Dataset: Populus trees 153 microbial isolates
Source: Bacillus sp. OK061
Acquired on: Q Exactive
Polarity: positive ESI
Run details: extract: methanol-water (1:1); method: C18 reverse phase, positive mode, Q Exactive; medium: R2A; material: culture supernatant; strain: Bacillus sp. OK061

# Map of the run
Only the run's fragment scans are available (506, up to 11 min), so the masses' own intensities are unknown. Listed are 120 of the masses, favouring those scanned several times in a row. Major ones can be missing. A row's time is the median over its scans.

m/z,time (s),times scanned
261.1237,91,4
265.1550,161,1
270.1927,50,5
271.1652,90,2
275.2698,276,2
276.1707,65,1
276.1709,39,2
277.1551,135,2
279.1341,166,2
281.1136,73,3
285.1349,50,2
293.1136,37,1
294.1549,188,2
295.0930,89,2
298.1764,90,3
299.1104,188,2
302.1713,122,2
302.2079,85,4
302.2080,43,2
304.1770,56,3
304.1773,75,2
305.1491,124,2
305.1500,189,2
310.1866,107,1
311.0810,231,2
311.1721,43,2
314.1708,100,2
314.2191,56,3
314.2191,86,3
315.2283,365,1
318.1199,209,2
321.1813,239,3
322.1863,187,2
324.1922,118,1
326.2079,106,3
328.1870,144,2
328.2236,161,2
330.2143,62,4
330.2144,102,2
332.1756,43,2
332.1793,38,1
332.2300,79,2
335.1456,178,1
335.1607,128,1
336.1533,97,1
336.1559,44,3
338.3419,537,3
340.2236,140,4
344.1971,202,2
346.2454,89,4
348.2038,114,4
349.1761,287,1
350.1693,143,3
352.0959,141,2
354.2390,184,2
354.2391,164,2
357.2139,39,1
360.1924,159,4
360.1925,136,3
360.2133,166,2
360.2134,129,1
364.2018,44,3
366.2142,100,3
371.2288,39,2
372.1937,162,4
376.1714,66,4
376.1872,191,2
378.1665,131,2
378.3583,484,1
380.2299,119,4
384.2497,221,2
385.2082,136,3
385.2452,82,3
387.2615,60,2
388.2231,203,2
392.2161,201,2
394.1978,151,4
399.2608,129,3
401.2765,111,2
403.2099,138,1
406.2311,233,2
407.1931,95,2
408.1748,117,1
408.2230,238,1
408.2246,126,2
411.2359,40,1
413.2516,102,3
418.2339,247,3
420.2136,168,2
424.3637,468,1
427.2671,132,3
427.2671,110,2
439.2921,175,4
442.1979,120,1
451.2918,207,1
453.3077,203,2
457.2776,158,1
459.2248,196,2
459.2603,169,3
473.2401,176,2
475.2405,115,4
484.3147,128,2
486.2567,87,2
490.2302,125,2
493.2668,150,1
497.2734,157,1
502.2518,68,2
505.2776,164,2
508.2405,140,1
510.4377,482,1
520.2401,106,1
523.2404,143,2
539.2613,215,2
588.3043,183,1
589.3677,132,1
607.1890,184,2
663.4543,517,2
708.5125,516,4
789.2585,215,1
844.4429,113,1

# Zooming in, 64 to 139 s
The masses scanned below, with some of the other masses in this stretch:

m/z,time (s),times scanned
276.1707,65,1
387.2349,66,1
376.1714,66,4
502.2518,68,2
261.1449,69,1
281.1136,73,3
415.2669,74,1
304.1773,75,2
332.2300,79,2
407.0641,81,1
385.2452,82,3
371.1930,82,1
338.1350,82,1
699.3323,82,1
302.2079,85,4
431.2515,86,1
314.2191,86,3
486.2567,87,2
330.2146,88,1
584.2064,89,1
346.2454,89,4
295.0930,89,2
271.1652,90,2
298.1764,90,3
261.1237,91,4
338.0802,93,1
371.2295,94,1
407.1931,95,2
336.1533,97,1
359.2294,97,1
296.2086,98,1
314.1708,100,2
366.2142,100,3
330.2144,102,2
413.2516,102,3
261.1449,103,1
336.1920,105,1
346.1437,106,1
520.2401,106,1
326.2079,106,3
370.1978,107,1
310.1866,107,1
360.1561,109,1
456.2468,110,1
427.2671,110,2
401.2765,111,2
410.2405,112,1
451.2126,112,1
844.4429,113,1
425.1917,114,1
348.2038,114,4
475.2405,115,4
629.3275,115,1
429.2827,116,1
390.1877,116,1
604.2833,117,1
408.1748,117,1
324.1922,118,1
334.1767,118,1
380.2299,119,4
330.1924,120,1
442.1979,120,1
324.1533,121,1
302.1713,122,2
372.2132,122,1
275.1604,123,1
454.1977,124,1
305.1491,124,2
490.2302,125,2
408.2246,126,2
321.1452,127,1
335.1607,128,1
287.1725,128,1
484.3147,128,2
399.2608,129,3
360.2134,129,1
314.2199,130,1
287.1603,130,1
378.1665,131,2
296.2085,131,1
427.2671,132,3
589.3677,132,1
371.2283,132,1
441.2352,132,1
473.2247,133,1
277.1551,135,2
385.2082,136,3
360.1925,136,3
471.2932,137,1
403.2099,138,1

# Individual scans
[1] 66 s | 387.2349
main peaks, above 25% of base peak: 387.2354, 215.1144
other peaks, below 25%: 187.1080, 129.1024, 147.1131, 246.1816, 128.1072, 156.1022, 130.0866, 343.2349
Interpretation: C16H31N6O5+; most likely C16H30N6O5 as [M+H]+. No structure assigned. Confidence 0.99. Likely class: Polypeptides.
Peak formulas, by exact mass: m/z 128.1072 C7H14NO+; m/z 129.1024 C6H13N2O+; m/z 130.0866 C6H12NO2+; m/z 147.1131 C6H15N2O2+; m/z 156.1022 C8H14NO2+; m/z 187.1080 C8H15N2O3+; m/z 215.1144 C8H15N4O3+ (C8H16N2O2 lost); m/z 246.1816 C11H24N3O3+ (C5H7N3O2 lost); m/z 387.2354 C16H31N6O5+ precursor

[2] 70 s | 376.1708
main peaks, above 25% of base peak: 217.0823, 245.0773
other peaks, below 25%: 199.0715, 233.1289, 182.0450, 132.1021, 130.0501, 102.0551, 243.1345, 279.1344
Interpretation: C15H26N3O8+; most likely C15H25N3O8 as [M+H]+. No structure assigned. Confidence 0.99.
Peak formulas, by exact mass: m/z 102.0551 C4H8NO2+; m/z 130.0501 C5H8NO3+; m/z 132.1021 C6H14NO2+; m/z 182.0450 C8H8NO4+ (C7H18N2O4 lost); m/z 199.0715 C8H11N2O4+ (C7H15NO4 lost); m/z 217.0823 C8H13N2O5+ (C7H13NO3 lost); m/z 233.1289 C13H17N2O2+; m/z 243.1345 C11H19N2O4+ (C4H7NO4 lost); m/z 245.0773 C9H13N2O6+ (C6H13NO2 lost); m/z 279.1344 C14H19N2O4+

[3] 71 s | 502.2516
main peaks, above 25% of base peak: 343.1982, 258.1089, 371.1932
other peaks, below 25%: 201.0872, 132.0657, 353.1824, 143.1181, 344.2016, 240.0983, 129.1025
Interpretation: C21H36N5O9+; most likely C21H35N5O9 as [M+H]+. No structure assigned. Confidence 0.91.
Peak formulas, by exact mass: m/z 129.1025 C6H13N2O+; m/z 132.0657 C5H10NO3+; m/z 143.1181 C7H15N2O+; m/z 201.0872 C8H13N2O4+; m/z 240.0983 C10H14N3O4+; m/z 258.1089 C10H16N3O5+; m/z 343.1982 C15H27N4O5+ (C6H9NO4 lost); m/z 353.1824 C16H25N4O5+ (C5H11NO4 lost); m/z 371.1932 C16H27N4O6+ (C5H9NO3 lost)

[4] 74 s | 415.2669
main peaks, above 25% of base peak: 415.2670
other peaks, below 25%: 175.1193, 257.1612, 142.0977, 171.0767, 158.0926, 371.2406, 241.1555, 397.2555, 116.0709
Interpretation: C18H35N6O5+; most likely C18H34N6O5 as [M+H]+. No structure assigned. Confidence 0.95.
Peak formulas, by exact mass: m/z 116.0709 C5H10NO2+; m/z 142.0977 C6H12N3O+; m/z 158.0926 C6H12N3O2+; m/z 171.0767 C7H11N2O3+; m/z 175.1193 C6H15N4O2+; m/z 241.1555 C12H21N2O3+ (C6H14N4O2 lost); m/z 257.1612 C11H21N4O3+ (C7H14N2O2 lost); m/z 371.2406 C16H31N6O4+ (C2H4O lost); m/z 397.2555 C18H33N6O4+ (H2O lost); m/z 415.2670 C18H35N6O5+ precursor

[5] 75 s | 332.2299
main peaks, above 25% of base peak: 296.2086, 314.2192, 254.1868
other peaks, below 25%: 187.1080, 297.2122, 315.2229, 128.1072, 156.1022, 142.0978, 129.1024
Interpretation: Ion formula C14H30N5O4+; adduct and structure open. Another ion of the same compound would help confirm this. Confidence 0.91.
Peak formulas, by exact mass: m/z 128.1072 C7H14NO+; m/z 129.1024 C6H13N2O+; m/z 142.0978 C6H12N3O+ (C8H18N2O3 lost); m/z 156.1022 C8H14NO2+ (C6H16N4O2 lost); m/z 187.1080 C8H15N2O3+ (C6H15N3O lost); m/z 254.1868 C13H24N3O2+ (CH6N2O2 lost); m/z 296.2086 C14H26N5O2+ (2 H2O lost); m/z 314.2192 C14H28N5O3+ (H2O lost)

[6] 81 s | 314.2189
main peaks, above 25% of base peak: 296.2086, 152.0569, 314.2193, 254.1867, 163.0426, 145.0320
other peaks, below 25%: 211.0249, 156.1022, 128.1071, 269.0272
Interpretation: Tentatively Acetyl-leucyl-argininal, CC(=O)NC(CC(C)C)C(=O)NC(C=O)CCCNC(=N)N or a related isomer (C14H27N5O3, [M+H]+). Confidence 0.50. Likely class: Carboxylic acids and derivatives.
Chance of each structure for C14H27N5O3 [M+H]+: Acetyl-leucyl-argininal, CC(=O)NC(CC(C)C)C(=O)NC(C=O)CCCNC(=N)N: 0.16; not listed: 0.84
Peak formulas, by exact mass: m/z 128.1071 C7H14NO+ (C7H14N4O2 lost); m/z 152.0569 C5H6N5O+; m/z 156.1022 C8H14NO2+ (C6H14N4O lost); m/z 254.1867 C13H24N3O2+ (CH4N2O lost); m/z 296.2086 C14H26N5O2+ (H2O lost); m/z 314.2193 C14H28N5O3+ precursor

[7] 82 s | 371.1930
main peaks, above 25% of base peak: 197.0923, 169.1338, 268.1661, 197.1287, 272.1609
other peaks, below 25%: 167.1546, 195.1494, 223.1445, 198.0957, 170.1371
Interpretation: Ion formula C16H27N4O6+; adduct and structure open. Confidence 0.99. Likely class: Polypeptides.
Peak formulas, by exact mass: m/z 167.1546 C10H19N2+; m/z 169.1338 C9H17N2O+; m/z 195.1494 C11H19N2O+ (C5H8N2O5 lost); m/z 197.0923 C9H13N2O3+ (C7H14N2O3 lost); m/z 197.1287 C10H17N2O2+ (C6H10N2O4 lost); m/z 223.1445 C12H19N2O2+ (C4H8N2O4 lost); m/z 268.1661 C13H22N3O3+ (C3H5NO3 lost); m/z 272.1609 C12H22N3O4+ (C4H5NO2 lost)

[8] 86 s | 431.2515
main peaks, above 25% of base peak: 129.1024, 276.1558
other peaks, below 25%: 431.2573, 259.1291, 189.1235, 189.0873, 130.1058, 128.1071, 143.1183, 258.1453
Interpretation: C19H35N4O7+; most likely C19H34N4O7 as [M+H]+. No structure assigned. Confidence 0.97.
Peak formulas, by exact mass: m/z 128.1071 C7H14NO+; m/z 129.1024 C6H13N2O+; m/z 143.1183 C7H15N2O+; m/z 189.0873 C7H13N2O4+; m/z 189.1235 C8H17N2O3+; m/z 258.1453 C11H20N3O4+ (C8H15NO3 lost); m/z 259.1291 C11H19N2O5+ (C8H16N2O2 lost); m/z 276.1558 C11H22N3O5+ (C8H13NO2 lost)

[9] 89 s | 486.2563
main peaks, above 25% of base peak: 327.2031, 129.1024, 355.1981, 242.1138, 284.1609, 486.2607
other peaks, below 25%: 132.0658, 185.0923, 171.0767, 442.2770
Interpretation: C21H36N5O8+; most likely C21H35N5O8 as [M+H]+. No structure assigned. Confidence 0.96. Likely class: Carboxylic acids and derivatives.
Peak formulas, by exact mass: m/z 129.1024 C6H13N2O+; m/z 132.0658 C5H10NO3+; m/z 171.0767 C7H11N2O3+; m/z 185.0923 C8H13N2O3+; m/z 242.1138 C10H16N3O4+; m/z 284.1609 C13H22N3O4+; m/z 327.2031 C15H27N4O4+ (C6H9NO4 lost); m/z 355.1981 C16H27N4O5+ (C5H9NO3 lost); m/z 486.2607 C21H36N5O8+ precursor

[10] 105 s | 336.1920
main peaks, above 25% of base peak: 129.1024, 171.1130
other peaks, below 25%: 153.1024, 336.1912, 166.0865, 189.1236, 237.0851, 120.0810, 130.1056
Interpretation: C17H26N3O4+; most likely C17H25N3O4 as [M+H]+. No structure assigned. Confidence 1.00. Likely class: Carboxylic acids and derivatives.
Chance of each structure for C17H25N3O4 [M+H]+: CC(=O)NC(CCCCN)C(=O)NC(Cc1ccccc1)C(=O)O (in silico): 0.22; not listed: 0.78
Peak formulas, by exact mass: m/z 129.1024 C6H13N2O+; m/z 153.1024 C8H13N2O+ (C9H13NO3 lost); m/z 166.0865 C9H12NO2+ (C8H14N2O2 lost); m/z 171.1130 C8H15N2O2+ (C9H11NO2 lost); m/z 336.1912 C17H26N3O4+ precursor

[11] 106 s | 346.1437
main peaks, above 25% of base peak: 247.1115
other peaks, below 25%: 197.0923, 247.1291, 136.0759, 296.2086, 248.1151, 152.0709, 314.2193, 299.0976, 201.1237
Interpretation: C14H24N3O5S+; most likely C14H23N3O5S as [M+H]+. No structure assigned. Confidence 0.99. Likely class: Carboxylic acids and derivatives.
Chance of each structure for C14H23N3O5S [M+H]+: CSCCC(NC(=O)C1CCCN1C(=O)CNC(C)=O)C(=O)O (in silico): 0.10; not listed: 0.90
Peak formulas, by exact mass: m/z 136.0759 C8H10NO+; m/z 152.0709 C8H10NO2+ (C6H14N2O3S lost); m/z 197.0923 C9H13N2O3+ (C5H11NO2S lost); m/z 201.1237 C9H17N2O3+ (C5H7NO2S lost); m/z 247.1115 C10H19N2O3S+ (C4H5NO2 lost); m/z 247.1291 C10H19N2O5+ (C4H5NS lost)

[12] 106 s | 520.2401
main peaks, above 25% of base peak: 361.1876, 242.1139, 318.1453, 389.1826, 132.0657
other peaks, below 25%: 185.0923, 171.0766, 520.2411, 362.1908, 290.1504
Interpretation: C24H34N5O8+; most likely C24H33N5O8 as [M+H]+. No structure assigned. Confidence 0.98. Likely class: Carboxylic acids and derivatives.
Chance of each structure for C24H33N5O8 [M+H]+: CC(N)C(=O)N1CC(O)CC1C(=O)NCC(=O)NC(Cc1ccccc1)C(=O)N1CC(O)CC1C(=O)O (in silico): 0.17; not listed: 0.83
Peak formulas, by exact mass: m/z 132.0657 C5H10NO3+; m/z 171.0766 C7H11N2O3+; m/z 185.0923 C8H13N2O3+; m/z 242.1139 C10H16N3O4+; m/z 290.1504 C15H20N3O3+; m/z 318.1453 C16H20N3O4+; m/z 361.1876 C18H25N4O4+ (C6H9NO4 lost); m/z 389.1826 C19H25N4O5+ (C5H9NO3 lost); m/z 520.2411 C24H34N5O8+ precursor

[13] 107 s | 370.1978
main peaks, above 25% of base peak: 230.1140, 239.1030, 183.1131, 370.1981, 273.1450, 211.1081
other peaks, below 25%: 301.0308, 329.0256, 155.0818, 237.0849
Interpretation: C17H28N3O6+; most likely C17H27N3O6 as [M+H]+. No structure assigned. Confidence 0.91.
Peak formulas, by exact mass: m/z 155.0818 C7H11N2O2+; m/z 183.1131 C9H15N2O2+ (C8H13NO4 lost); m/z 211.1081 C10H15N2O3+ (C7H13NO3 lost); m/z 230.1140 C9H16N3O4+ (C8H12O2 lost); m/z 239.1030 C11H15N2O4+ (C6H13NO2 lost); m/z 273.1450 C12H21N2O5+ (C5H7NO lost); m/z 370.1981 C17H28N3O6+ precursor

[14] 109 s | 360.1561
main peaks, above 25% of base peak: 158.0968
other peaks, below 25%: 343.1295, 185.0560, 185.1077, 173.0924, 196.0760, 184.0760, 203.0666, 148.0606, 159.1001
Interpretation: C18H22N3O5+; most likely C18H21N3O5 as [M+H]+. No structure assigned. Confidence 0.98.
Chance of each structure for C18H21N3O5 [M+H]+: CC1NC(C(=O)NC(CCC(=O)O)C(=O)O)Cc2c1[nH]c1ccccc21 (in silico): 0.14; not listed: 0.86
Peak formulas, by exact mass: m/z 148.0606 C5H10NO4+; m/z 158.0968 C11H12N+; m/z 173.0924 C7H13N2O3+ (C11H9NO2 lost); m/z 184.0760 C12H10NO+ (C6H12N2O4 lost); m/z 185.0560 C7H9N2O4+ (C11H13NO lost); m/z 185.1077 C12H13N2+ (C6H9NO5 lost); m/z 196.0760 C13H10NO+ (C5H12N2O4 lost); m/z 203.0666 C7H11N2O5+ (C11H11N lost); m/z 343.1295 C18H19N2O5+ (NH3 lost)

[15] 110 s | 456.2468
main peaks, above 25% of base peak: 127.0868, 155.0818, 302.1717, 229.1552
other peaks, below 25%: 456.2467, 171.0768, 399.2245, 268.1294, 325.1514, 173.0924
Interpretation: C20H34N5O7+; most likely C20H33N5O7 as [M+H]+. No structure assigned. Confidence 0.95. Likely class: Polypeptides.
Peak formulas, by exact mass: m/z 127.0868 C6H11N2O+; m/z 155.0818 C7H11N2O2+; m/z 171.0768 C7H11N2O3+; m/z 173.0924 C7H13N2O3+; m/z 229.1552 C11H21N2O3+; m/z 268.1294 C12H18N3O4+ (C8H16N2O3 lost); m/z 302.1717 C13H24N3O5+ (C7H10N2O2 lost); m/z 325.1514 C14H21N4O5+ (C6H13NO2 lost); m/z 399.2245 C18H31N4O6+ (C2H3NO lost); m/z 456.2467 C20H34N5O7+ precursor

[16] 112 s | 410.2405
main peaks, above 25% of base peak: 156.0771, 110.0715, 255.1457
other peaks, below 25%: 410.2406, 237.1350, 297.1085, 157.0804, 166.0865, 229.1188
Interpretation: C19H32N5O5+; most likely C19H31N5O5 as [M+H]+. No structure assigned. Confidence 1.00. Likely class: Polypeptides.
Peak formulas, by exact mass: m/z 110.0715 C5H8N3+; m/z 156.0771 C6H10N3O2+; m/z 237.1350 C11H17N4O2+ (C8H15NO3 lost); m/z 255.1457 C11H19N4O3+ (C8H13NO2 lost); m/z 410.2406 C19H32N5O5+ precursor

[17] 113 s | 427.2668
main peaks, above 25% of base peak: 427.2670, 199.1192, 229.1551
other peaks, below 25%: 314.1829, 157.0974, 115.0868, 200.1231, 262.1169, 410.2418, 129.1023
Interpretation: Comes out with scan 16, and together they fit one molecule, C19H31N5O5, as [M+H]+ there and [M+NH4]+ here. So this ion is probably C19H35N6O5+.
Peak formulas, by exact mass: m/z 115.0868 C5H11N2O+; m/z 129.1023 C6H13N2O+; m/z 157.0974 C7H13N2O2+; m/z 199.1192 C8H15N4O2+; m/z 229.1551 C11H21N2O3+ (C8H14N4O2 lost); m/z 314.1829 C13H24N5O4+ (C6H11NO lost); m/z 410.2418 C19H32N5O5+ (NH3 lost); m/z 427.2670 C19H35N6O5+ precursor

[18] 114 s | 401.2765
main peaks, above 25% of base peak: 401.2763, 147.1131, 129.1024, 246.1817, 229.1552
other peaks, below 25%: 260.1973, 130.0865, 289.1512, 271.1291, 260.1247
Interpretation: C19H37N4O5+; most likely C19H36N4O5 as [M+H]+. No structure assigned. Confidence 0.97.
Peak formulas, by exact mass: m/z 129.1024 C6H13N2O+; m/z 130.0865 C6H12NO2+; m/z 147.1131 C6H15N2O2+; m/z 229.1552 C11H21N2O3+ (C8H16N2O2 lost); m/z 246.1817 C11H24N3O3+ (C8H13NO2 lost); m/z 260.1247 C10H18N3O5+ (C9H19N lost); m/z 260.1973 C12H26N3O3+ (C7H11NO2 lost); m/z 271.1291 C12H19N2O5+ (C7H18N2 lost); m/z 289.1512 C11H21N4O5+ (C8H16 lost); m/z 401.2763 C19H37N4O5+ precursor

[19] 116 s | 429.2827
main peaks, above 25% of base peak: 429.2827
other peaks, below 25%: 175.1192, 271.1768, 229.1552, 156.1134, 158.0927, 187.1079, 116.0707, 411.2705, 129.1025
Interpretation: C19H37N6O5+; most likely C19H36N6O5 as [M+H]+. No structure assigned. Confidence 0.95.
Peak formulas, by exact mass: m/z 116.0707 C5H10NO2+; m/z 129.1025 C6H13N2O+; m/z 156.1134 C7H14N3O+; m/z 158.0927 C6H12N3O2+; m/z 175.1192 C6H15N4O2+; m/z 187.1079 C8H15N2O3+; m/z 229.1552 C11H21N2O3+; m/z 271.1768 C12H23N4O3+ (C7H14N2O2 lost); m/z 411.2705 C19H35N6O4+ (H2O lost); m/z 429.2827 C19H37N6O5+ precursor

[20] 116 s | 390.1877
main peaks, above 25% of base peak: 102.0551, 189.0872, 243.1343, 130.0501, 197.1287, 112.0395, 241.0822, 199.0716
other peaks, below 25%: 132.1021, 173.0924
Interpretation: C16H28N3O8+; most likely C16H27N3O8 as [M+H]+. No structure assigned. Confidence 0.96.
Peak formulas, by exact mass: m/z 102.0551 C4H8NO2+; m/z 112.0395 C5H6NO2+; m/z 130.0501 C5H8NO3+; m/z 132.1021 C6H14NO2+; m/z 173.0924 C7H13N2O3+; m/z 189.0872 C7H13N2O4+; m/z 197.1287 C10H17N2O2+ (C6H11NO6 lost); m/z 199.0716 C8H11N2O4+ (C8H17NO4 lost); m/z 241.0822 C10H13N2O5+ (C6H15NO3 lost); m/z 243.1343 C11H19N2O4+ (C5H9NO4 lost)

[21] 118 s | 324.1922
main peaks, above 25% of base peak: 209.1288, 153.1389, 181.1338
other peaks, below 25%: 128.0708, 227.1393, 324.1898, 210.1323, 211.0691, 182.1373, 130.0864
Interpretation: C16H26N3O4+; most likely C16H25N3O4 as [M+H]+. No structure assigned. Confidence 0.98. Likely class: Carboxylic acids and derivatives.
Peak formulas, by exact mass: m/z 128.0708 C6H10NO2+ (C10H16N2O2 lost); m/z 153.1389 C9H17N2+ (C7H9NO4 lost); m/z 181.1338 C10H17N2O+ (C6H9NO3 lost); m/z 209.1288 C11H17N2O2+ (C5H9NO2 lost); m/z 227.1393 C11H19N2O3+ (C5H7NO lost); m/z 324.1898 C16H26N3O4+ precursor

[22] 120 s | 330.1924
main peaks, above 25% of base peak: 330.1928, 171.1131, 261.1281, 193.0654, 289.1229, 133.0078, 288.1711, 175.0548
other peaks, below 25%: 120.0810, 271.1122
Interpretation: By mass alone: 171.1131 C8H15N2O2+, 120.0810 C8H10N+. No confident formula. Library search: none.

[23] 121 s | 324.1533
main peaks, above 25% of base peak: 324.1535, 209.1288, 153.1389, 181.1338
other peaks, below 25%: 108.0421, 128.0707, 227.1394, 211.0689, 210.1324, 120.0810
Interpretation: C13H23N3NaO5+; most likely C13H23N3O5 as [M+Na]+. No structure assigned. Another ion of the same compound would help confirm this. Confidence 0.92.
Peak formulas, by exact mass: m/z 108.0421 C4H7NNaO+; m/z 120.0810 C8H10N+; m/z 128.0707 C6H10NO2+ (C7H13N2NaO3 lost); m/z 153.1389 C9H17N2+ (C4H6NNaO5 lost); m/z 181.1338 C10H17N2O+ (C3H6NNaO4 lost); m/z 209.1288 C11H17N2O2+ (C2H6NNaO3 lost); m/z 211.0689 C7H12N2NaO4+ (C6H11NO lost); m/z 227.1394 C11H19N2O3+ (C2H4NNaO2 lost); m/z 324.1535 C13H23N3NaO5+ precursor

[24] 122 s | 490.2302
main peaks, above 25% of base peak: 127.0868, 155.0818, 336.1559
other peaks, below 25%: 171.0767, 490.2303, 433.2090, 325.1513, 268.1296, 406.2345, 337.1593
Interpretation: C23H32N5O7+; most likely C23H31N5O7 as [M+H]+. No structure assigned. Confidence 1.00. Likely class: Polypeptides.
Chance of each structure for C23H31N5O7 [M+H]+: NCC(=O)N1CCCC1C(=O)N1CC(O)CC1C(=O)NCC(=O)NC(Cc1ccccc1)C(=O)O (in silico): 0.19; not listed: 0.81
Peak formulas, by exact mass: m/z 127.0868 C6H11N2O+; m/z 155.0818 C7H11N2O2+; m/z 171.0767 C7H11N2O3+; m/z 268.1296 C12H18N3O4+; m/z 325.1513 C14H21N4O5+ (C9H11NO2 lost); m/z 336.1559 C16H22N3O5+ (C7H10N2O2 lost); m/z 433.2090 C21H29N4O6+ (C2H3NO lost); m/z 490.2303 C23H32N5O7+ precursor

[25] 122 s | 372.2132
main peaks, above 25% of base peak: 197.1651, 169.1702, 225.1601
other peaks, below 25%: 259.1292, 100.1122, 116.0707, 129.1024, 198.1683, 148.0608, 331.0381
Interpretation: C17H30N3O6+; most likely C17H29N3O6 as [M+H]+. No structure assigned. Confidence 0.94.
Peak formulas, by exact mass: m/z 100.1122 C6H14N+; m/z 116.0707 C5H10NO2+; m/z 129.1024 C6H13N2O+; m/z 148.0608 C5H10NO4+; m/z 169.1702 C10H21N2+; m/z 197.1651 C11H21N2O+ (C6H9NO5 lost); m/z 225.1601 C12H21N2O2+ (C5H9NO4 lost); m/z 259.1292 C11H19N2O5+ (C6H11NO lost)

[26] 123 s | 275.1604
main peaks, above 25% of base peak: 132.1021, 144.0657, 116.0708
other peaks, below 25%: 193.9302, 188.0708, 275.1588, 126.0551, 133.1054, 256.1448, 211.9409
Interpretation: C12H23N2O5+; most likely C12H22N2O5 as [M+H]+. No structure assigned. Confidence 1.00. Likely class: Carboxylic acids and derivatives.
Peak formulas, by exact mass: m/z 116.0708 C5H10NO2+ (C7H13NO3 lost); m/z 126.0551 C6H8NO2+ (C6H15NO3 lost); m/z 132.1021 C6H14NO2+ (C6H9NO3 lost); m/z 144.0657 C6H10NO3+ (C6H13NO2 lost); m/z 275.1588 C12H23N2O5+ precursor

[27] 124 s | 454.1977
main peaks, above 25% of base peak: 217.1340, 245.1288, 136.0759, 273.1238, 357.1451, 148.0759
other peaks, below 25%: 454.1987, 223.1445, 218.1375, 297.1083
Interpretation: C24H28N3O6+; most likely C24H27N3O6 as [M+H]+. No structure assigned. Confidence 0.97. Likely class: Carboxylic acids and derivatives.
Peak formulas, by exact mass: m/z 136.0759 C8H10NO+; m/z 148.0759 C9H10NO+; m/z 217.1340 C13H17N2O+; m/z 223.1445 C12H19N2O2+; m/z 245.1288 C14H17N2O2+; m/z 273.1238 C15H17N2O3+ (C9H11NO3 lost); m/z 297.1083 C13H17N2O6+ (C11H11N lost); m/z 357.1451 C19H21N2O5+ (C5H7NO lost); m/z 454.1987 C24H28N3O6+ precursor

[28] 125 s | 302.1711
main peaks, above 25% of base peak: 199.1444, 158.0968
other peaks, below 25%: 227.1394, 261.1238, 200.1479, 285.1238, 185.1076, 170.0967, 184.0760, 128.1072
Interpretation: Elutes with scan 23, and the two masses fit one molecule, C13H23N3O5, as [M+Na]+ there and [M+H]+ here. That would make the ion C13H24N3O5+.
Peak formulas, by exact mass: m/z 158.0968 C11H12N+; m/z 199.1444 C10H19N2O2+ (C3H5NO3 lost); m/z 227.1394 C11H19N2O3+ (C2H5NO2 lost)

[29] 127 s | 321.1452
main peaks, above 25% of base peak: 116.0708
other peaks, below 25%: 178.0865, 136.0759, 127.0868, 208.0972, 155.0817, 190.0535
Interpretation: C16H21N2O5+; most likely C16H20N2O5 as [M+H]+. No structure assigned. Confidence 0.98. Likely class: Carboxylic acids and derivatives.
Chance of each structure for C16H20N2O5 [M+H]+: CC(=O)NC(Cc1ccc(O)cc1)C(=O)N1CCCC1C(=O)O (in silico): 0.23; not listed: 0.77
Peak formulas, by exact mass: m/z 116.0708 C5H10NO2+; m/z 127.0868 C6H11N2O+ (C10H10O4 lost); m/z 136.0759 C8H10NO+ (C8H11NO4 lost); m/z 155.0817 C7H11N2O2+ (C9H10O3 lost); m/z 178.0865 C10H12NO2+ (C6H9NO3 lost); m/z 208.0972 C11H14NO3+ (C5H7NO2 lost)

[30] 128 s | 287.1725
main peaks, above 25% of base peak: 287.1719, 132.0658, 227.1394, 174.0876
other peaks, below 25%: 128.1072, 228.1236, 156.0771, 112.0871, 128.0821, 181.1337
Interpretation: C12H23N4O4+; most likely C12H22N4O4 as [M+H]+. No structure assigned. Confidence 0.93. Likely class: Carboxylic acids and derivatives.
Peak formulas, by exact mass: m/z 112.0871 C5H10N3+ (C7H13NO4 lost); m/z 128.0821 C5H10N3O+ (C7H13NO3 lost); m/z 128.1072 C7H14NO+ (C5H9N3O3 lost); m/z 132.0658 C5H10NO3+ (C7H13N3O lost); m/z 156.0771 C6H10N3O2+ (C6H13NO2 lost); m/z 174.0876 C6H12N3O3+ (C6H11NO lost); m/z 181.1337 C10H17N2O+ (C2H6N2O3 lost); m/z 227.1394 C11H19N2O3+ (CH4N2O lost); m/z 228.1236 C11H18NO4+ (CH5N3 lost); m/z 287.1719 C12H23N4O4+ precursor

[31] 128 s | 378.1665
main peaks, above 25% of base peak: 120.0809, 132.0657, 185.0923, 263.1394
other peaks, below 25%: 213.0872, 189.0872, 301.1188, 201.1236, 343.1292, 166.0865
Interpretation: C18H24N3O6+; most likely C18H23N3O6 as [M+H]+. No structure assigned. Confidence 0.98. Likely class: Carboxylic acids and derivatives.
Peak formulas, by exact mass: m/z 120.0809 C8H10N+; m/z 132.0657 C5H10NO3+; m/z 166.0865 C9H12NO2+; m/z 185.0923 C8H13N2O3+ (C10H11NO3 lost); m/z 189.0872 C7H13N2O4+ (C11H11NO2 lost); m/z 201.1236 C9H17N2O3+ (C9H7NO3 lost); m/z 213.0872 C9H13N2O4+ (C9H11NO2 lost); m/z 263.1394 C14H19N2O3+ (C4H5NO3 lost); m/z 301.1188 C16H17N2O4+ (C2H7NO2 lost); m/z 343.1292 C18H19N2O5+ (H2O + NH3 lost)

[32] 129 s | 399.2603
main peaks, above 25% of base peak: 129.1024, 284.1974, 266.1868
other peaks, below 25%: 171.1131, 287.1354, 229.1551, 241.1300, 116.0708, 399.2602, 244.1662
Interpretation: C19H35N4O5+; most likely C19H34N4O5 as [M+H]+. No structure assigned. Confidence 1.00.
Peak formulas, by exact mass: m/z 116.0708 C5H10NO2+; m/z 129.1024 C6H13N2O+; m/z 171.1131 C8H15N2O2+; m/z 229.1551 C11H21N2O3+ (C8H14N2O2 lost); m/z 241.1300 C10H17N4O3+ (C9H18O2 lost); m/z 244.1662 C11H22N3O3+ (C8H13NO2 lost); m/z 266.1868 C14H24N3O2+ (C5H11NO3 lost); m/z 284.1974 C14H26N3O3+ (C5H9NO2 lost); m/z 287.1354 C11H19N4O5+ (C8H16 lost); m/z 399.2602 C19H35N4O5+ precursor

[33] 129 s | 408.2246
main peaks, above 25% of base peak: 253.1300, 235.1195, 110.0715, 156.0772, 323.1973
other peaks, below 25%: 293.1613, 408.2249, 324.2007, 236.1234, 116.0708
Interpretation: C19H30N5O5+; most likely C19H29N5O5 as [M+H]+. No structure assigned. Confidence 0.99.
Peak formulas, by exact mass: m/z 110.0715 C5H8N3+; m/z 116.0708 C5H10NO2+; m/z 156.0772 C6H10N3O2+; m/z 235.1195 C11H15N4O2+ (C8H15NO3 lost); m/z 253.1300 C11H17N4O3+ (C8H13NO2 lost); m/z 293.1613 C14H21N4O3+ (C5H9NO2 lost); m/z 323.1973 C17H27N2O4+ (C2H3N3O lost); m/z 408.2249 C19H30N5O5+ precursor

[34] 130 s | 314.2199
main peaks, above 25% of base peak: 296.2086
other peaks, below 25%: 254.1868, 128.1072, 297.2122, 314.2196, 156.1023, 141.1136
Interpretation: C14H28N5O3+; most likely C14H27N5O3 as [M+H]+. No structure assigned. Confidence 0.97. Likely class: Carboxylic acids and derivatives.
Chance of each structure for C14H27N5O3 [M+H]+: Acetyl-leucyl-argininal, CC(=O)NC(CC(C)C)C(=O)NC(C=O)CCCNC(=N)N: 0.19; not listed: 0.81
Peak formulas, by exact mass: m/z 128.1072 C7H14NO+ (C7H14N4O2 lost); m/z 156.1023 C8H14NO2+ (C6H14N4O lost); m/z 254.1868 C13H24N3O2+ (CH4N2O lost); m/z 296.2086 C14H26N5O2+ (H2O lost); m/z 314.2196 C14H28N5O3+ precursor

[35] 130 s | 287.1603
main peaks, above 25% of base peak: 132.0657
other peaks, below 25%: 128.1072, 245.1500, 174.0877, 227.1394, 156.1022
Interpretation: C13H23N2O5+; most likely C13H22N2O5 as [M+H]+. No structure assigned. Confidence 0.77.
Peak formulas, by exact mass: m/z 128.1072 C7H14NO+ (C6H9NO4 lost); m/z 132.0657 C5H10NO3+ (C8H13NO2 lost); m/z 227.1394 C11H19N2O3+ (C2H4O2 lost); m/z 245.1500 C11H21N2O4+ (C2H2O lost)

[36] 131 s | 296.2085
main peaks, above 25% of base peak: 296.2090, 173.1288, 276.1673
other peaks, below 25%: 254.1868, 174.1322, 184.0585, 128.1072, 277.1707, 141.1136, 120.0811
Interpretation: Ion formula C14H26N5O2+; adduct and structure open. Another ion of the same compound would help confirm this. Confidence 0.92.
Peak formulas, by exact mass: m/z 120.0811 C8H10N+ (C6H16N4O2 lost); m/z 128.1072 C7H14NO+ (C7H12N4O lost); m/z 141.1136 C6H13N4+ (C8H13NO2 lost); m/z 173.1288 C8H17N2O2+ (C6H9N3 lost); m/z 254.1868 C13H24N3O2+ (CH2N2 lost); m/z 296.2090 C14H26N5O2+ precursor

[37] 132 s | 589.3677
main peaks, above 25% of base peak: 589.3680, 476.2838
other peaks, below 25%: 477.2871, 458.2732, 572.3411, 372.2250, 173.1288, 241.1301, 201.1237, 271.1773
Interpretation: C25H49N8O8+; most likely C25H48N8O8 as [M+H]+. No structure assigned. Confidence 0.98.
Peak formulas, by exact mass: m/z 173.1288 C8H17N2O2+; m/z 201.1237 C9H17N2O3+; m/z 241.1301 C10H17N4O3+; m/z 271.1773 C12H23N4O3+; m/z 372.2250 C16H30N5O5+; m/z 458.2732 C19H36N7O6+ (C6H13NO2 lost); m/z 476.2838 C19H38N7O7+ (C6H11NO lost); m/z 572.3411 C25H46N7O8+ (NH3 lost); m/z 589.3680 C25H49N8O8+ precursor

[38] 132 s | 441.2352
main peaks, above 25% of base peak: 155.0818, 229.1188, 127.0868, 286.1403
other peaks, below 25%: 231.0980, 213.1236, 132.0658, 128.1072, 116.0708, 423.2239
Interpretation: Tentative composition C20H33N4O7+. Confidence 0.57.
Peak formulas, by exact mass: m/z 116.0708 C5H10NO2+; m/z 127.0868 C6H11N2O+; m/z 128.1072 C7H14NO+; m/z 132.0658 C5H10NO3+; m/z 155.0818 C7H11N2O2+; m/z 213.1236 C10H17N2O3+; m/z 229.1188 C10H17N2O4+; m/z 231.0980 C9H15N2O5+; m/z 286.1403 C12H20N3O5+ (C8H13NO2 lost); m/z 423.2239 C20H31N4O6+ (H2O lost)

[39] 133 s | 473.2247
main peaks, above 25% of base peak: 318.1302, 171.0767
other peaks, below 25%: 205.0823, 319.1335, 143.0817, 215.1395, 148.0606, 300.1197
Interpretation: By mass alone: 171.0767 C7H11N2O3+, 143.0817 C6H11N2O2+. Ranked ion formulas (unconfirmed): C20H33N4O9+ 0.13. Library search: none.

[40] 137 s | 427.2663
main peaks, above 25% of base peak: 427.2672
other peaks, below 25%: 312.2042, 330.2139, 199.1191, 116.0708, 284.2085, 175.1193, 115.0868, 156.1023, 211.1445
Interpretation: C19H35N6O5+; most likely C19H34N6O5 as [M+H]+. No structure assigned. Confidence 0.99.
Peak formulas, by exact mass: m/z 115.0868 C5H11N2O+; m/z 116.0708 C5H10NO2+; m/z 156.1023 C8H14NO2+; m/z 175.1193 C6H15N4O2+; m/z 199.1191 C8H15N4O2+; m/z 211.1445 C11H19N2O2+; m/z 284.2085 C13H26N5O2+ (C6H9NO3 lost); m/z 312.2042 C14H26N5O3+ (C5H9NO2 lost); m/z 330.2139 C14H28N5O4+ (C5H7NO lost); m/z 427.2672 C19H35N6O5+ precursor

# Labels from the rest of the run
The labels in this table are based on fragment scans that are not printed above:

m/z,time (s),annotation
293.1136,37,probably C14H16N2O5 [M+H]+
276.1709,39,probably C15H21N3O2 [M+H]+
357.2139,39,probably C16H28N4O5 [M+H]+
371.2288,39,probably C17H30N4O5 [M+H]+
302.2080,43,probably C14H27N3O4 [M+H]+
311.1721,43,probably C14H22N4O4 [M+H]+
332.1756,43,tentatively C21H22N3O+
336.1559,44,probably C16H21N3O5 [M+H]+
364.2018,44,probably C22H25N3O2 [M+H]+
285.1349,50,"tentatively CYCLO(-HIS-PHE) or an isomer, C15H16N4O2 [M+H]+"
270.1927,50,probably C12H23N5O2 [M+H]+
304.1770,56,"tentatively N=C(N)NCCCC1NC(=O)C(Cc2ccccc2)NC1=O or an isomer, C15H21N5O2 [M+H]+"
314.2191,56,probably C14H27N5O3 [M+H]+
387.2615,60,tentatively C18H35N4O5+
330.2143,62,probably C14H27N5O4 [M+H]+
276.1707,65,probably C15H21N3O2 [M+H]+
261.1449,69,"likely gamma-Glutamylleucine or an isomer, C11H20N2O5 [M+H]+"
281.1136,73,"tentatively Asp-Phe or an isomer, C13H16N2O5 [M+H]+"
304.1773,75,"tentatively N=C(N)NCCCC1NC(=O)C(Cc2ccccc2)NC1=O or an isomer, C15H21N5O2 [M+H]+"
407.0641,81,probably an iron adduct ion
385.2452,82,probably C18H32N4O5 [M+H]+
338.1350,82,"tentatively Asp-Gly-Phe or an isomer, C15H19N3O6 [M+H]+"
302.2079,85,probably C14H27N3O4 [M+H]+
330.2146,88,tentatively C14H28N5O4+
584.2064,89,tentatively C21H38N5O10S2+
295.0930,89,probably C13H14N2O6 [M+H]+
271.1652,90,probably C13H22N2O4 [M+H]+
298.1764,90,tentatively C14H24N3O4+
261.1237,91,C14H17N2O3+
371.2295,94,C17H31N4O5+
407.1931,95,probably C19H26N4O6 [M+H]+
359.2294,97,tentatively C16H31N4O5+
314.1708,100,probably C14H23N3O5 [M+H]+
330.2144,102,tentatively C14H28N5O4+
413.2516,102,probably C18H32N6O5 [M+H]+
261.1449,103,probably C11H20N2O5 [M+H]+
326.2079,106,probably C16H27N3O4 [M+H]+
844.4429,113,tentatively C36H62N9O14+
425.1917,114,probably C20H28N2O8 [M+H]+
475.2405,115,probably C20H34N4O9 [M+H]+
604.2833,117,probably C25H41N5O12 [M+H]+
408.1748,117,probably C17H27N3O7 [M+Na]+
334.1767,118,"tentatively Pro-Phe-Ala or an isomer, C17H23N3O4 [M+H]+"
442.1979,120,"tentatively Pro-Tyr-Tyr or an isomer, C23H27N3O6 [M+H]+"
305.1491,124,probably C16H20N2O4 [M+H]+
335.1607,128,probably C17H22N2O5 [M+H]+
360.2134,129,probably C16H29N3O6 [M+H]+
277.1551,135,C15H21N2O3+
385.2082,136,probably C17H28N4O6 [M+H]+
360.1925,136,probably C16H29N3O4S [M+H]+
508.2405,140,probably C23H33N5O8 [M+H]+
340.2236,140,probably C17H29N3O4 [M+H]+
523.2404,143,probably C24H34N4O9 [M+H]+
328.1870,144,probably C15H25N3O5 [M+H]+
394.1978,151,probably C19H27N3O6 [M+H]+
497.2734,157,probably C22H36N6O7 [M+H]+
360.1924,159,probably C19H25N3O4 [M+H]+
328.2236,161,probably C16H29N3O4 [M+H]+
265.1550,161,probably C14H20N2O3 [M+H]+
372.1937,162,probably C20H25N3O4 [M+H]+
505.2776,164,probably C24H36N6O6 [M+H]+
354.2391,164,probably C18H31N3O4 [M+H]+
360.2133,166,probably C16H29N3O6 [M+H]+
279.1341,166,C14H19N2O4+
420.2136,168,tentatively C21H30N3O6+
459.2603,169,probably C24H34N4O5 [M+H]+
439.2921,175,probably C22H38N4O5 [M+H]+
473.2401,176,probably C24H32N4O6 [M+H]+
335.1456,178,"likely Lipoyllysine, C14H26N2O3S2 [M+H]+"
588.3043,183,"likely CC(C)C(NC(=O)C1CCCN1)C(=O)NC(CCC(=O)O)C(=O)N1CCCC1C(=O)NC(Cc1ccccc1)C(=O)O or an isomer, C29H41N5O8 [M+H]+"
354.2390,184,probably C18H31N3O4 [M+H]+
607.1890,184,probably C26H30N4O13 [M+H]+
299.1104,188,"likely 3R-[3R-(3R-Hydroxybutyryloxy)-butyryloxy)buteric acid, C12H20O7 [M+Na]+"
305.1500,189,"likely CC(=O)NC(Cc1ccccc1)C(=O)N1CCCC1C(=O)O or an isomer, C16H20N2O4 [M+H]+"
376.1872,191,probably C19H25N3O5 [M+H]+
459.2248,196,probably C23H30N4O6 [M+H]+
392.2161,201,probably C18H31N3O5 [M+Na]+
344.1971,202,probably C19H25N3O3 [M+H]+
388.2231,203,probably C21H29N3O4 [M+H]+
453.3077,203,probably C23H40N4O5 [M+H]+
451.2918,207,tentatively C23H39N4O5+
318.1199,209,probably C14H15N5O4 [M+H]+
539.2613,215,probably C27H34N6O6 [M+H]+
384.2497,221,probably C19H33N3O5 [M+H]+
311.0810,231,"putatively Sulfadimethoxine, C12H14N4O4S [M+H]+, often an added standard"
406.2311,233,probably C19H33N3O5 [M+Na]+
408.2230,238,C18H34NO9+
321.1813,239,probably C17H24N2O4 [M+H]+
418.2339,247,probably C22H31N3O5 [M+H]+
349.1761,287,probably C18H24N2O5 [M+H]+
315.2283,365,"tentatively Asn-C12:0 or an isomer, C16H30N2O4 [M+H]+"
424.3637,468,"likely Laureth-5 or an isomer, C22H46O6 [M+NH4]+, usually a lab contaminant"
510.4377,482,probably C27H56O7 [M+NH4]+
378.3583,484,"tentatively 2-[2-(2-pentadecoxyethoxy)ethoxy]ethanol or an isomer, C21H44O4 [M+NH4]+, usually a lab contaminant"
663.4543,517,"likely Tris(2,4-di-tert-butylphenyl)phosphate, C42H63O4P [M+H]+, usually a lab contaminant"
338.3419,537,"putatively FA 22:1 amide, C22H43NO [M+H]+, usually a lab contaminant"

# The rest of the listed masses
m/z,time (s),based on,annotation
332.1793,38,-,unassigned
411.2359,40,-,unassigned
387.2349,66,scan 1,probably C16H30N6O5 [M+H]+
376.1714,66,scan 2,probably C15H25N3O8 [M+H]+
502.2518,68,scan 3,probably C21H35N5O9 [M+H]+
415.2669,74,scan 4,probably C18H34N6O5 [M+H]+
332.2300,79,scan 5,probably C14H30N5O4+
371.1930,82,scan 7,C16H27N4O6+
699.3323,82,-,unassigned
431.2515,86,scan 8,probably C19H34N4O7 [M+H]+
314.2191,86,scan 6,"tentatively Acetyl-leucyl-argininal or an isomer, C14H27N5O3 [M+H]+"
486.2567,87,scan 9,probably C21H35N5O8 [M+H]+
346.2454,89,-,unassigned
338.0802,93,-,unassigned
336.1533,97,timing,probably [M+Na]+ of the molecule that gives 314.1708 (C14H23N3O5)
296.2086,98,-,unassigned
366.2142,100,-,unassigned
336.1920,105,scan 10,probably C17H25N3O4 [M+H]+
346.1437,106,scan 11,probably C14H23N3O5S [M+H]+
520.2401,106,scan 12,probably C24H33N5O8 [M+H]+
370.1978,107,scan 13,probably C17H27N3O6 [M+H]+
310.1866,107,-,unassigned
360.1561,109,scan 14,probably C18H21N3O5 [M+H]+
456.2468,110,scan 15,probably C20H33N5O7 [M+H]+
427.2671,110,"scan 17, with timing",probably [M+NH4]+ of the molecule that gives 410.2405 (C19H31N5O5)
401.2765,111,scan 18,probably C19H36N4O5 [M+H]+
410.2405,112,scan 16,probably C19H31N5O5 [M+H]+
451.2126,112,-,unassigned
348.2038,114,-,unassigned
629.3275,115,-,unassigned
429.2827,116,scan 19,probably C19H36N6O5 [M+H]+
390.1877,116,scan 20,probably C16H27N3O8 [M+H]+
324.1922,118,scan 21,probably C16H25N3O4 [M+H]+
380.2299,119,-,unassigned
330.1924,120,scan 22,unassigned
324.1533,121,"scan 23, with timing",probably [M+Na]+ of the molecule that gives 302.1713 (C13H23N3O5)
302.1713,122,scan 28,probably C13H23N3O5 [M+H]+
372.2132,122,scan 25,probably C17H29N3O6 [M+H]+
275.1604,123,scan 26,probably C12H22N2O5 [M+H]+
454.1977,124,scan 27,probably C24H27N3O6 [M+H]+
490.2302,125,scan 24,probably C23H31N5O7 [M+H]+
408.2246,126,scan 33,probably C19H29N5O5 [M+H]+
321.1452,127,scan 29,probably C16H20N2O5 [M+H]+
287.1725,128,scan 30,probably C12H22N4O4 [M+H]+
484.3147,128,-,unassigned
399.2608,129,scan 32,probably C19H34N4O5 [M+H]+
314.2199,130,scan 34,probably C14H27N5O3 [M+H]+
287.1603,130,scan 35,probably C13H22N2O5 [M+H]+
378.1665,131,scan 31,probably C18H23N3O6 [M+H]+
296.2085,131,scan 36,probably C14H26N5O2+
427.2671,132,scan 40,probably C19H34N6O5 [M+H]+
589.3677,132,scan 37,probably C25H48N8O8 [M+H]+
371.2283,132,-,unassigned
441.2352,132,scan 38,tentatively C20H33N4O7+
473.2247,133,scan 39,unassigned
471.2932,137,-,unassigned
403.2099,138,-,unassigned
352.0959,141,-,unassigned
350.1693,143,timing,probably [M+Na]+ of the molecule that gives 328.1870 (C15H25N3O5)
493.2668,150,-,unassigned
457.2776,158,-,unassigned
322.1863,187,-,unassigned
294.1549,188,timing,probably [M+NH4]+ of the molecule that gives 299.1104 (C12H20O7)
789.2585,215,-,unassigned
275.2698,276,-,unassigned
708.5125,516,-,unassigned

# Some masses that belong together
- At 100 s, 2 masses probably come from one molecule, C14H23N3O5: 314.1708 [M+H]+ and 336.1533 [M+Na]+.
- At 112 s, 2 masses probably come from one molecule, C19H31N5O5: 410.2405 [M+H]+ and 427.2671 [M+NH4]+.
- At 122 s, 2 masses probably come from one molecule, C13H23N3O5: 302.1713 [M+H]+ and 324.1533 [M+Na]+.
- At 144 s, 2 masses probably come from one molecule, C15H25N3O5: 328.1870 [M+H]+ and 350.1693 [M+Na]+.
- At 188 s, 2 masses probably come from one molecule, likely 3R-[3R-(3R-Hydroxybutyryloxy)-butyryloxy)buteric acid (C12H20O7): 299.1104 [M+Na]+ and 294.1549 [M+NH4]+.